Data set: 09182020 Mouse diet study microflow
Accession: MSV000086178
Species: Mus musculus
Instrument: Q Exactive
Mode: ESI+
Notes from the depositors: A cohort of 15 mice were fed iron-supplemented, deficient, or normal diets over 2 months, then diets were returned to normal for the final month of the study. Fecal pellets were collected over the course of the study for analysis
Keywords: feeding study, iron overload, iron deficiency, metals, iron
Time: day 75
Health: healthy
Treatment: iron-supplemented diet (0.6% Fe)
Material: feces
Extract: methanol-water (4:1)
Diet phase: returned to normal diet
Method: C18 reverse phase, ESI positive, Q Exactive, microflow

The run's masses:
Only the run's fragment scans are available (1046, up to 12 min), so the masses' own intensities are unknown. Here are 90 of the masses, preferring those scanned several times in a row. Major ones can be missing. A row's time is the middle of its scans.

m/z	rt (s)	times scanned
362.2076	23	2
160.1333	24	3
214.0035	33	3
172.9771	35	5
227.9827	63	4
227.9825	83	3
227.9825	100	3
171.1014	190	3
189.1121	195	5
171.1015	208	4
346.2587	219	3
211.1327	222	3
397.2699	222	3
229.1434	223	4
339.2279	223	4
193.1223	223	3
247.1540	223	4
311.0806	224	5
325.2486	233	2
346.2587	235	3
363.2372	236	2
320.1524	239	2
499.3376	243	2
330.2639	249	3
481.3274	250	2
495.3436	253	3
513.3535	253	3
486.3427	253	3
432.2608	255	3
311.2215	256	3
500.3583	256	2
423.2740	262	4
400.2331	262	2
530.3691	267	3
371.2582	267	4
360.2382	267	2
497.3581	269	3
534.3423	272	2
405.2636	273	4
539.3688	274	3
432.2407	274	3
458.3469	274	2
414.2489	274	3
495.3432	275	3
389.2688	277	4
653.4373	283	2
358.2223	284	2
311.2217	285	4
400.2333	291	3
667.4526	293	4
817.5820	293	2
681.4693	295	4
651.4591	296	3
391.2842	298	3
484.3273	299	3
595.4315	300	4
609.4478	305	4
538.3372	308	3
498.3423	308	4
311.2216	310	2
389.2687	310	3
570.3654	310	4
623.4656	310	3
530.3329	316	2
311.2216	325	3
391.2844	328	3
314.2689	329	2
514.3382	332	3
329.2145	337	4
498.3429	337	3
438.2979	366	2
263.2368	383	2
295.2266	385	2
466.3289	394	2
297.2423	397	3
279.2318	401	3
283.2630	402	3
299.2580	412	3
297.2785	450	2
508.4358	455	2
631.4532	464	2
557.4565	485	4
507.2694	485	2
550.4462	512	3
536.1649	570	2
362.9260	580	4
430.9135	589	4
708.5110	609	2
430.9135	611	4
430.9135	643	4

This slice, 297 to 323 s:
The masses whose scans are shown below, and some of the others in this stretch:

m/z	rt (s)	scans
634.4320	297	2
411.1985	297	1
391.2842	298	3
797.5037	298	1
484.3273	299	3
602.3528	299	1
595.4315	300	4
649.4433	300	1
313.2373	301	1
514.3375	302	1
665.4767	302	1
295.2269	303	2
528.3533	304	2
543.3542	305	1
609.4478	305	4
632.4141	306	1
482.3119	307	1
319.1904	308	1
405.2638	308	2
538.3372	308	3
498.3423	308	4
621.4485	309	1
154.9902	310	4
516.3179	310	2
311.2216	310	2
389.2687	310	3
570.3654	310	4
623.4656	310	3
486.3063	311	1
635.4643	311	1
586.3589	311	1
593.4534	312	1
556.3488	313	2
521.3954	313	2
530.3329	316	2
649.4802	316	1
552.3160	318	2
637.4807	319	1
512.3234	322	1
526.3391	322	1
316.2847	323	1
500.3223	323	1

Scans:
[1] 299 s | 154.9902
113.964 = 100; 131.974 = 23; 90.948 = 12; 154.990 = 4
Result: Likely inorganic or metal-containing ion.

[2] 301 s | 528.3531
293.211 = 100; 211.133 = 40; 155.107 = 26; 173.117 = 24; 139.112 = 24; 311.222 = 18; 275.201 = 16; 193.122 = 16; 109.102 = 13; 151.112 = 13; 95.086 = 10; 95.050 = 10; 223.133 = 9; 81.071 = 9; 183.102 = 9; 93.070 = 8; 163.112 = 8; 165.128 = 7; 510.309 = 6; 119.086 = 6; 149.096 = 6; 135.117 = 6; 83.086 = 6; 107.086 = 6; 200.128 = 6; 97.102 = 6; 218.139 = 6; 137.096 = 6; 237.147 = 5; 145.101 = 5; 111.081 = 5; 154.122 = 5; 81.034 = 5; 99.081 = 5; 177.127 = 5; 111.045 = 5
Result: Ranked ion formulas (unconfirmed): C28H50NO8+ 0.86. Assuming C28H50NO8+: fragment formulas: 311.222 C18H31O4+, 293.211 C18H29O3+, 275.201 C18H27O2+, 223.133 C13H19O3+, 218.139 C10H20NO4+, 211.133 C12H19O3+, 193.122 C12H17O2+, 183.102 C10H15O3+, 177.127 C12H17O+, 173.117 C9H17O3+, 165.128 C11H17O+, 163.112 C11H15O+, 155.107 C9H15O2+, 154.122 C9H16NO+, 151.112 C10H15O+, 149.096 C10H13O+, 145.101 C11H13+, 139.112 C9H15O+, 137.096 C9H13O+, 135.117 C10H15+, 119.086 C9H11+, 111.081 C7H11O+, 111.045 C6H7O2+, 109.102 C8H13+, 107.086 C8H11+, 99.081 C6H11O+, 97.102 C7H13+, 95.086 C7H11+, 95.050 C6H7O+, 93.070 C7H9+, 83.086 C6H11+, 81.071 C6H9+, 81.034 C5H5O+.

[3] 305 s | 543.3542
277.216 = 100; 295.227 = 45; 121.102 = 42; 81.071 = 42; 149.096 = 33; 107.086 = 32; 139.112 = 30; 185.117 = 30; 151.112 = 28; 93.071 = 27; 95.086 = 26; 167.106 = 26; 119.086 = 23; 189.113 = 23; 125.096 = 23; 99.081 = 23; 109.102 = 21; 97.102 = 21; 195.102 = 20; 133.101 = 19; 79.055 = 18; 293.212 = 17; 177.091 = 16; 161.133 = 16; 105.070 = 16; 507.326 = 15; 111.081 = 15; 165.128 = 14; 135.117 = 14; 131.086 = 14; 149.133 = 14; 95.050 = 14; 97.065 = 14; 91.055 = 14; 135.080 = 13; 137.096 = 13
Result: Ranked ion formulas (unconfirmed): C29H51O9+ 0.20; C30H47N4O5+ 0.15. Low-mass fragments fit 165.128 C11H17O+, 161.133 C12H17+, 151.112 C10H15O+, 149.133 C11H17+, 149.096 C10H13O+, 139.112 C9H15O+, 137.096 C9H13O+, 135.117 C10H15+, 135.080 C9H11O+, 131.086 C10H11+, 125.096 C8H13O+, 119.086 C9H11+, 111.081 C7H11O+, 109.102 C8H13+, 107.086 C8H11+, 105.070 C8H9+, 99.081 C6H11O+, 97.102 C7H13+, 97.065 C6H9O+, 95.086 C7H11+, 95.050 C6H7O+, 93.071 C7H9+, 91.055 C7H7+, 81.071 C6H9+.

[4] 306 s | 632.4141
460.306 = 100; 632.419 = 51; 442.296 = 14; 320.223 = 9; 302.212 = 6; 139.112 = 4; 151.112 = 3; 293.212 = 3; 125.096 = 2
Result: Ranked ion formulas (unconfirmed): C36H58NO8+ 0.27.

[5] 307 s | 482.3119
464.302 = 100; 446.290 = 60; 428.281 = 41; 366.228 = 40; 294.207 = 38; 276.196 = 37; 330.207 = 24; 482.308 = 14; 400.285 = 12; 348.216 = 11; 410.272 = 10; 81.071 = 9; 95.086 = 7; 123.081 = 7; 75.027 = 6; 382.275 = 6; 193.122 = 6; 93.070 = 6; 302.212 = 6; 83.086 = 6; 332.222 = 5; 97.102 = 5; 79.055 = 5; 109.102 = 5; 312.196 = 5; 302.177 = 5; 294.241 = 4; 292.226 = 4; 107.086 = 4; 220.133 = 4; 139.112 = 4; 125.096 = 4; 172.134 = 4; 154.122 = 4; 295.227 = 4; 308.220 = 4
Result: Ion formula probably C26H44NO7+.
Peak assignments: 79.055 = C6H7+ | 81.071 = C6H9+ | 83.086 = C6H11+ | 93.070 = C7H9+ | 95.086 = C7H11+ | 97.102 = C7H13+ | 107.086 = C8H11+ | 109.102 = C8H13+ | 123.081 = C8H11O+ | 139.112 = C9H15O+ | 193.122 = C12H17O2+ | 276.196 = C17H26NO2+ | 294.207 = C17H28NO3+ | 302.212 = C19H28NO2+ | 332.222 = C20H30NO3+ | 366.228 = C20H32NO5+ | 382.275 = C25H36NO2+ | 400.285 = C25H38NO3+ | 428.281 = C26H38NO4+ (3 H2O lost) | 446.290 = C26H40NO5+ (2 H2O lost) | 464.302 = C26H42NO6+ (H2O lost) | 482.308 = C26H44NO7+ (precursor)

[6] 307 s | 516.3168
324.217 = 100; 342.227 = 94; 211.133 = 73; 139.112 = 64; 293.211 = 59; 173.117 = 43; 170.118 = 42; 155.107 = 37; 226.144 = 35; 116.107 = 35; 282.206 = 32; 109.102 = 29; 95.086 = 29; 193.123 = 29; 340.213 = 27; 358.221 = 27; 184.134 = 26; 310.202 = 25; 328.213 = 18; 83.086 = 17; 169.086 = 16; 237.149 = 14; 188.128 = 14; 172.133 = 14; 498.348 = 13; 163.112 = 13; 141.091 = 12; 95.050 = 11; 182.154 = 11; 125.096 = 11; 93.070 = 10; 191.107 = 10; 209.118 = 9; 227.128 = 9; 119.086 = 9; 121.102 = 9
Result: Ion formula probably C26H46NO9+.
Peak assignments: 83.086 = C6H11+ | 93.070 = C7H9+ | 95.050 = C6H7O+ | 95.086 = C7H11+ | 109.102 = C8H13+ | 116.107 = C6H14NO+ | 119.086 = C9H11+ | 125.096 = C8H13O+ | 139.112 = C9H15O+ | 141.091 = C8H13O2+ | 155.107 = C9H15O2+ | 163.112 = C11H15O+ | 169.086 = C9H13O3+ | 170.118 = C9H16NO2+ | 172.133 = C9H18NO2+ | 173.117 = C9H17O3+ | 182.154 = C11H20NO+ | 184.134 = C10H18NO2+ | 188.128 = C9H18NO3+ | 191.107 = C12H15O2+ | 193.123 = C12H17O2+ | 209.118 = C12H17O3+ | 211.133 = C12H19O3+ | 226.144 = C12H20NO3+ | 227.128 = C12H19O4+ | 237.149 = C14H21O3+ | 293.211 = C18H29O3+ | 310.202 = C17H28NO4+ | 324.217 = C18H30NO4+ | 328.213 = C17H30NO5+ | 340.213 = C18H30NO5+ | 342.227 = C18H32NO5+
Possible structures for C26H42O9 [M+NH4]+ (probability): Pseudomonic acid D, CC(=CC(=O)OCCCCC=CCCC(=O)O)CC1OCC(CC2OC2C(C)C(C)O)C(O)C1O 0.15 | none of these 0.85

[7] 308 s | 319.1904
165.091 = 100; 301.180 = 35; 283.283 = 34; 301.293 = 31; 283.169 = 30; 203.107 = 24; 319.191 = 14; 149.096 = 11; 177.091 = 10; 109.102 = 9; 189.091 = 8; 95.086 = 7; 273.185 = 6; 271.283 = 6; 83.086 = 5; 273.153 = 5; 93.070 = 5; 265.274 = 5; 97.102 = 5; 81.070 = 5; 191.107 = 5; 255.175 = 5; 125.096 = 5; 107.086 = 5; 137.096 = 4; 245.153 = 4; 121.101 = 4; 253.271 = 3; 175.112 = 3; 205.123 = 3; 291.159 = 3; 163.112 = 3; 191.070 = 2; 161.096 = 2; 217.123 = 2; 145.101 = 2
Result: C19H27O4+; most likely C19H26O4 as [M+H]+. No structure assigned.
Peak assignments: 81.070 = C6H9+ | 83.086 = C6H11+ | 93.070 = C7H9+ | 95.086 = C7H11+ | 97.102 = C7H13+ | 107.086 = C8H11+ | 109.102 = C8H13+ | 125.096 = C8H13O+ | 149.096 = C10H13O+ | 165.091 = C10H13O2+ | 177.091 = C11H13O2+ | 189.091 = C12H13O2+ | 191.107 = C12H15O2+ | 203.107 = C13H15O2+ | 255.175 = C18H23O+ (CH2O2 + H2O lost) | 273.185 = C18H25O2+ (CH2O2 lost) | 283.169 = C19H23O2+ (2 H2O lost) | 301.180 = C19H25O3+ (H2O lost) | 319.191 = C19H27O4+ (precursor)
Possible structures for C19H26O4 [M+H]+ (probability): Cc1c(C)c2c(c(C)c1O)C=CC(C)(CCCC(C)C(=O)O)O2 (in silico) 0.12 | none of these 0.88

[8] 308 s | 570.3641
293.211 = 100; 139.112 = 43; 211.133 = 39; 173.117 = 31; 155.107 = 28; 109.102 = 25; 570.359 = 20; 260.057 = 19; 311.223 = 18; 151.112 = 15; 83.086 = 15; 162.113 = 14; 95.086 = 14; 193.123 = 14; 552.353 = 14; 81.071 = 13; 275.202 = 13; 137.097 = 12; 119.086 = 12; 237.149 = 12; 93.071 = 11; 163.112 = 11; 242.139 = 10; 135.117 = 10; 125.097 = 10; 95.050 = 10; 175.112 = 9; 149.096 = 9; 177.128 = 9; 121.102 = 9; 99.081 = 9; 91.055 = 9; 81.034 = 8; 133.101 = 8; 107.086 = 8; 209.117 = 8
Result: Ion C30H52NO9+; neutral C30H51NO9, RDBE 6; structure open.
Peak assignments: 81.034 = C5H5O+ | 81.071 = C6H9+ | 83.086 = C6H11+ | 91.055 = C7H7+ | 93.071 = C7H9+ | 95.050 = C6H7O+ | 95.086 = C7H11+ | 99.081 = C6H11O+ | 107.086 = C8H11+ | 109.102 = C8H13+ | 119.086 = C9H11+ | 125.097 = C8H13O+ | 135.117 = C10H15+ | 137.097 = C9H13O+ | 139.112 = C9H15O+ | 149.096 = C10H13O+ | 151.112 = C10H15O+ | 155.107 = C9H15O2+ | 162.113 = C7H16NO3+ | 163.112 = C11H15O+ | 173.117 = C9H17O3+ | 175.112 = C12H15O+ | 177.128 = C12H17O+ | 193.123 = C12H17O2+ | 209.117 = C12H17O3+ | 211.133 = C12H19O3+ | 237.149 = C14H21O3+ | 242.139 = C12H20NO4+ | 275.202 = C18H27O2+ | 293.211 = C18H29O3+ | 311.223 = C18H31O4+ | 570.359 = C30H52NO9+ (precursor)

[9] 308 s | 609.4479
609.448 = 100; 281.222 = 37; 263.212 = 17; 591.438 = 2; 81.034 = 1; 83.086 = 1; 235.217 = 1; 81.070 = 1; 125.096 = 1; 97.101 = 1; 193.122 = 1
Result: Ranked ion formulas (unconfirmed): C34H61N2O7+ 0.79. The first would be C34H60N2O7 as [M+H]+. Assuming C34H61N2O7+: assigned ions: 591.438 C34H59N2O6+, 281.222 C16H29N2O2+, 263.212 C16H27N2O+.

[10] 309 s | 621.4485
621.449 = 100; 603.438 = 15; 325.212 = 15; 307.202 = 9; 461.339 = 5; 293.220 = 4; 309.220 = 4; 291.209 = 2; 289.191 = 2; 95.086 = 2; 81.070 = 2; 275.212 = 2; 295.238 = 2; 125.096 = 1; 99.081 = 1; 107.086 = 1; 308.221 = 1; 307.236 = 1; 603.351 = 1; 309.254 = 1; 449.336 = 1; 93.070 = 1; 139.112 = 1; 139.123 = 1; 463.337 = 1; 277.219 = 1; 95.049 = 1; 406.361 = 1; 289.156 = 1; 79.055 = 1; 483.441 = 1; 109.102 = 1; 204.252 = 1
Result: Low-mass fragments fit 139.123 C8H15N2+, 139.112 C9H15O+, 107.086 C8H11+, 99.081 C6H11O+, 95.086 C7H11+, 95.049 C6H7O+, 93.070 C7H9+, 81.070 C6H9+, 79.055 C6H7+.

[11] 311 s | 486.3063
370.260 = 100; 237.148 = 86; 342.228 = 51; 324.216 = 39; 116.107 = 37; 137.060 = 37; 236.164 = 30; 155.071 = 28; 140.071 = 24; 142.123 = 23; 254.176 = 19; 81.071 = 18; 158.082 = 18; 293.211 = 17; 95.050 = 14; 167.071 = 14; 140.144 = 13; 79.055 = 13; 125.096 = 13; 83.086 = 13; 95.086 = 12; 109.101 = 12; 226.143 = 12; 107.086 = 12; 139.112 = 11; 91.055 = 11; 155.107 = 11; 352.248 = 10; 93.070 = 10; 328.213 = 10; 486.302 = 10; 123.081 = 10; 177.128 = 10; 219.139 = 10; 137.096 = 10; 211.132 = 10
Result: Ranked ion formulas (unconfirmed): C25H44NO8+ 0.84. Assuming C25H44NO8+: peaks explained: 370.260 C20H36NO5+, 352.248 C20H34NO4+, 342.228 C18H32NO5+, 328.213 C17H30NO5+, 254.176 C14H24NO3+, 237.148 C14H21O3+, 219.139 C14H19O2+, 177.128 C12H17O+, 167.071 C9H11O3+, 158.082 C7H12NO3+, 155.107 C9H15O2+, 155.071 C8H11O3+, 139.112 C9H15O+, 137.096 C9H13O+, 137.060 C8H9O2+, 125.096 C8H13O+, 123.081 C8H11O+, 109.101 C8H13+, 107.086 C8H11+, 95.086 C7H11+, 95.050 C6H7O+, 93.070 C7H9+, 91.055 C7H7+, 83.086 C6H11+, 81.071 C6H9+, 79.055 C6H7+.

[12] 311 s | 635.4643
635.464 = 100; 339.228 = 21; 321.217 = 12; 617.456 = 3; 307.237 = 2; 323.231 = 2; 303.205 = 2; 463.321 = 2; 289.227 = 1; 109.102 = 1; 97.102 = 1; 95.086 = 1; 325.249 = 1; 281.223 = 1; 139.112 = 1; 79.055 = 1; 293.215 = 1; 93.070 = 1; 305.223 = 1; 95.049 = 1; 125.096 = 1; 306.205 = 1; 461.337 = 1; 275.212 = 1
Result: Precursor loses H2O to 617.456. Low-mass fragments fit 109.102 C8H13+.

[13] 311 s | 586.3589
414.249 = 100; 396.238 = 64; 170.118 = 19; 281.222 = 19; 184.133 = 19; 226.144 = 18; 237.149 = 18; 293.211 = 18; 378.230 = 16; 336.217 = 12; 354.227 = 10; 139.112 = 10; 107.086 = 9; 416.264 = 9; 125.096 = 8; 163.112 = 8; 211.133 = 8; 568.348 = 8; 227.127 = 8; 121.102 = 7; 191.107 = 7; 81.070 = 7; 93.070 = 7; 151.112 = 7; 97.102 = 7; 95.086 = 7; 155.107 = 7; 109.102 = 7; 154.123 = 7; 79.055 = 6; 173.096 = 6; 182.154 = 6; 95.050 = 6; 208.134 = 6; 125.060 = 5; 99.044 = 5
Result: Low-mass fragments fit 170.118 C9H16NO2+, 163.112 C11H15O+, 155.107 C9H15O2+, 154.123 C9H16NO+, 151.112 C10H15O+, 139.112 C9H15O+, 125.096 C8H13O+, 125.060 C7H9O2+, 109.102 C8H13+, 107.086 C8H11+, 99.044 C5H7O2+, 97.102 C7H13+, 95.086 C7H11+, 95.050 C6H7O+, 93.070 C7H9+, 81.070 C6H9+, 79.055 C6H7+.

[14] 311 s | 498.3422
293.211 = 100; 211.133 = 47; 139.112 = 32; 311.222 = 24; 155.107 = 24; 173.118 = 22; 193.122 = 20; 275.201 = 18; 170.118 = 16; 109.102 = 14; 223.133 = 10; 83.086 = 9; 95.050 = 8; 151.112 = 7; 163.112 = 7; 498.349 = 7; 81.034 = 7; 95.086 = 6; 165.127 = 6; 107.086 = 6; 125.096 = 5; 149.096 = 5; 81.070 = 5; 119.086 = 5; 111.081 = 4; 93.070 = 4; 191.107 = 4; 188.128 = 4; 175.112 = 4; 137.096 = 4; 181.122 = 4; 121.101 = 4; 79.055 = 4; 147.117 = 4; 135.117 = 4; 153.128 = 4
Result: The ion is C27H48NO7+.
Peak assignments: 81.034 = C5H5O+ | 81.070 = C6H9+ | 83.086 = C6H11+ | 93.070 = C7H9+ | 95.050 = C6H7O+ | 95.086 = C7H11+ | 107.086 = C8H11+ | 109.102 = C8H13+ | 111.081 = C7H11O+ | 119.086 = C9H11+ | 125.096 = C8H13O+ | 137.096 = C9H13O+ | 139.112 = C9H15O+ | 149.096 = C10H13O+ | 151.112 = C10H15O+ | 155.107 = C9H15O2+ | 163.112 = C11H15O+ | 165.127 = C11H17O+ | 170.118 = C9H16NO2+ | 173.118 = C9H17O3+ | 175.112 = C12H15O+ | 188.128 = C9H18NO3+ | 191.107 = C12H15O2+ | 193.122 = C12H17O2+ | 211.133 = C12H19O3+ | 223.133 = C13H19O3+ | 275.201 = C18H27O2+ | 293.211 = C18H29O3+ | 311.222 = C18H31O4+ | 498.349 = C27H48NO7+ (precursor)

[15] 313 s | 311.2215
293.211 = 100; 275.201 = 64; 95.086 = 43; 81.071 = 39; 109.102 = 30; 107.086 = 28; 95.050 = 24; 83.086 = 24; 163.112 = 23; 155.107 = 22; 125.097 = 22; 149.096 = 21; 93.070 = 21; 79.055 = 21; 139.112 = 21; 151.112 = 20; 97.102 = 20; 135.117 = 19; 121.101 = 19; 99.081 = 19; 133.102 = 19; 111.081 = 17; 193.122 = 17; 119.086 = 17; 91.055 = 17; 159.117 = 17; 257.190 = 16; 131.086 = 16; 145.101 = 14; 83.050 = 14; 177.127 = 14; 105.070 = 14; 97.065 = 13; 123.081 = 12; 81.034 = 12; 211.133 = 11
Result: The ion is C18H31O4+.
Peak assignments: 79.055 = C6H7+ | 81.034 = C5H5O+ | 81.071 = C6H9+ | 83.050 = C5H7O+ | 83.086 = C6H11+ | 91.055 = C7H7+ | 93.070 = C7H9+ | 95.050 = C6H7O+ | 95.086 = C7H11+ | 97.065 = C6H9O+ | 97.102 = C7H13+ | 99.081 = C6H11O+ | 105.070 = C8H9+ | 107.086 = C8H11+ | 109.102 = C8H13+ | 111.081 = C7H11O+ | 119.086 = C9H11+ | 123.081 = C8H11O+ | 125.097 = C8H13O+ | 131.086 = C10H11+ | 135.117 = C10H15+ | 139.112 = C9H15O+ | 145.101 = C11H13+ | 149.096 = C10H13O+ | 151.112 = C10H15O+ | 155.107 = C9H15O2+ | 159.117 = C12H15+ | 163.112 = C11H15O+ | 177.127 = C12H17O+ | 193.122 = C12H17O2+ | 211.133 = C12H19O3+ | 257.190 = C18H25O+ (3 H2O lost) | 275.201 = C18H27O2+ (2 H2O lost) | 293.211 = C18H29O3+ (H2O lost)

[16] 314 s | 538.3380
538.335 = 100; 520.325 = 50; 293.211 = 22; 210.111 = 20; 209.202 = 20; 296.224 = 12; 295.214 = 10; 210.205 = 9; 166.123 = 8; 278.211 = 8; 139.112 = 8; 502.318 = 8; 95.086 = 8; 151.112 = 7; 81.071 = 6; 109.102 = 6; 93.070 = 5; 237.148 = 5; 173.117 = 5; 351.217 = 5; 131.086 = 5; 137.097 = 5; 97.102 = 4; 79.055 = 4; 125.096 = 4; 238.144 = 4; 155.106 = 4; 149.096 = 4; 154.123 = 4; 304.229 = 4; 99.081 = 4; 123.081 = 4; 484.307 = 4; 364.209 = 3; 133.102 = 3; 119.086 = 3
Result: Precursor loses 2 H2O to 502.318. Low-mass fragments fit 173.117 C9H17O3+, 166.123 C10H16NO+, 154.123 C9H16NO+, 149.096 C10H13O+, 139.112 C9H15O+, 137.097 C9H13O+, 131.086 C10H11+, 125.096 C8H13O+, 123.081 C8H11O+, 119.086 C9H11+, 109.102 C8H13+, 99.081 C6H11O+, 97.102 C7H13+, 95.086 C7H11+, 93.070 C7H9+, 81.071 C6H9+, 79.055 C6H7+.

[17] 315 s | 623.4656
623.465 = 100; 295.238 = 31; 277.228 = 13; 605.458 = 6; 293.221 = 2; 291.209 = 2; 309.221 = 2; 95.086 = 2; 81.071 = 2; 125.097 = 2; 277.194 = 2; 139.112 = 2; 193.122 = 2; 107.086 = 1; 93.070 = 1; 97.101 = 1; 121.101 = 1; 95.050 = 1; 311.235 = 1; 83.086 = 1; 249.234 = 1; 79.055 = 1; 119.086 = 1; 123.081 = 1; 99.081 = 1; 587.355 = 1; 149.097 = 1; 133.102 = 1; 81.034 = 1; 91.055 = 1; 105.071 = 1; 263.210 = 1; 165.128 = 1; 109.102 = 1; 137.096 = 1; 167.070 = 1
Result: Precursor loses H2O to 605.458. Low-mass fragments fit 125.097 C8H13O+, 95.086 C7H11+, 81.071 C6H9+.

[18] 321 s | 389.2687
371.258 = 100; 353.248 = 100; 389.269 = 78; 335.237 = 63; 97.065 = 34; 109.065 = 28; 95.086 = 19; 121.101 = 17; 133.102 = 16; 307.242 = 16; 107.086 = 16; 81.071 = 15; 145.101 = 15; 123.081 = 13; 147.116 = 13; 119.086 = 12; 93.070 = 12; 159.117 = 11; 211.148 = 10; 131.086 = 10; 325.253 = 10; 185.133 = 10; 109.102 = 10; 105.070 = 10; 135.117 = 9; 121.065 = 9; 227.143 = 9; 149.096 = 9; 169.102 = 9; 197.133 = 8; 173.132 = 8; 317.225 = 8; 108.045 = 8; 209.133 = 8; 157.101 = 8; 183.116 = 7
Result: [M+H]+ of C24H36O4; probably 7alpha-hydroxy-3-oxochol-4-en-24-oate, CC(CCC(=O)O)C1CCC2C3C(O)CC4=CC(=O)CCC4(C)C3CCC12C or a near isomer. Class: Steroids and steroid derivatives.
Peak assignments: 81.071 = C6H9+ | 93.070 = C7H9+ | 95.086 = C7H11+ | 97.065 = C6H9O+ | 105.070 = C8H9+ | 107.086 = C8H11+ | 109.065 = C7H9O+ | 109.102 = C8H13+ | 119.086 = C9H11+ | 121.065 = C8H9O+ | 123.081 = C8H11O+ | 131.086 = C10H11+ | 135.117 = C10H15+ | 145.101 = C11H13+ | 147.116 = C11H15+ | 149.096 = C10H13O+ | 157.101 = C12H13+ | 159.117 = C12H15+ | 169.102 = C13H13+ | 173.132 = C13H17+ | 185.133 = C14H17+ | 197.133 = C15H17+ | 209.133 = C16H17+ | 211.148 = C16H19+ | 227.143 = C16H19O+ | 307.242 = C23H31+ | 325.253 = C23H33O+ (CH2O2 + H2O lost) | 335.237 = C24H31O+ (3 H2O lost) | 353.248 = C24H33O2+ (2 H2O lost) | 371.258 = C24H35O3+ (H2O lost) | 389.269 = C24H37O4+ (precursor)
Possible structures for C24H36O4 [M+H]+ (probability): 7alpha-hydroxy-3-oxochol-4-en-24-oate, CC(CCC(=O)O)C1CCC2C3C(O)CC4=CC(=O)CCC4(C)C3CCC12C 0.43 | 6beta-Hydroxy-3-oxochol-4-en-24-oic Acid, CC(CCC(=O)O)C1CCC2C3CC(O)C4=CC(=O)CCC4(C)C3CCC12C 0.05 | CC(CCC(=O)O)C1CCC2C3CCC4=CC(=O)CCC4(C)C3(O)CCC12C 0.04 | none of these 0.48

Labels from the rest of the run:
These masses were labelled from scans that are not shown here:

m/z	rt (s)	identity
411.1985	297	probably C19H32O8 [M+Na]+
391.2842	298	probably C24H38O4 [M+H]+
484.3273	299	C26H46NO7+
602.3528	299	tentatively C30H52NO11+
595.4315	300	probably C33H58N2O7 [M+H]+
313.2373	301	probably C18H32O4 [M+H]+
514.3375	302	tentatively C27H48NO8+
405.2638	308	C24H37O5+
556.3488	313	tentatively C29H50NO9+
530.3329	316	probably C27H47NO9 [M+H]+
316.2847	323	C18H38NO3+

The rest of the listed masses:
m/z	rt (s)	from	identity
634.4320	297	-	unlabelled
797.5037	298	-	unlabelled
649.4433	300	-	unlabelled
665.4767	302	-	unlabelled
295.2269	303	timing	probably [M+H-H2O]+ of the molecule that gives 313.2373 (C18H32O4)
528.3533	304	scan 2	unlabelled
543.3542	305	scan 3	unlabelled
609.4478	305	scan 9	unlabelled
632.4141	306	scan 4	unlabelled
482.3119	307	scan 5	tentatively C26H44NO7+
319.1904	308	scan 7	probably C19H26O4 [M+H]+
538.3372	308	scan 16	unlabelled
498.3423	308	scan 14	C27H48NO7+
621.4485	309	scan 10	unlabelled
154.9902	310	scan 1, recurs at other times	probably an inorganic or metal-containing ion (perhaps background, or a peak's tail)
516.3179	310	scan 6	tentatively C26H46NO9+
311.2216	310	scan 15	C18H31O4+
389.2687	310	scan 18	likely 7alpha-hydroxy-3-oxochol-4-en-24-oate or an isomer, C24H36O4 [M+H]+
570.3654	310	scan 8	C30H52NO9+
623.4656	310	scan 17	unlabelled
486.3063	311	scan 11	unlabelled
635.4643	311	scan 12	unlabelled
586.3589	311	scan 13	unlabelled
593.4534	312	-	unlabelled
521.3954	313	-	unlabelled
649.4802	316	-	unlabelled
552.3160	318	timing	probably [M+Na]+ of the molecule that gives 530.3329 (C27H47NO9)
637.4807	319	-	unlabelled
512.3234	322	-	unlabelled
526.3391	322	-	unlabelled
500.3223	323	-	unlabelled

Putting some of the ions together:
- At 301 s, 2 masses probably come from one molecule, C18H32O4: 313.2373 [M+H]+ and 295.2269 [M+H-H2O]+.
- At 316 s, 2 masses probably come from one molecule, C27H47NO9: 530.3329 [M+H]+ and 552.3160 [M+Na]+.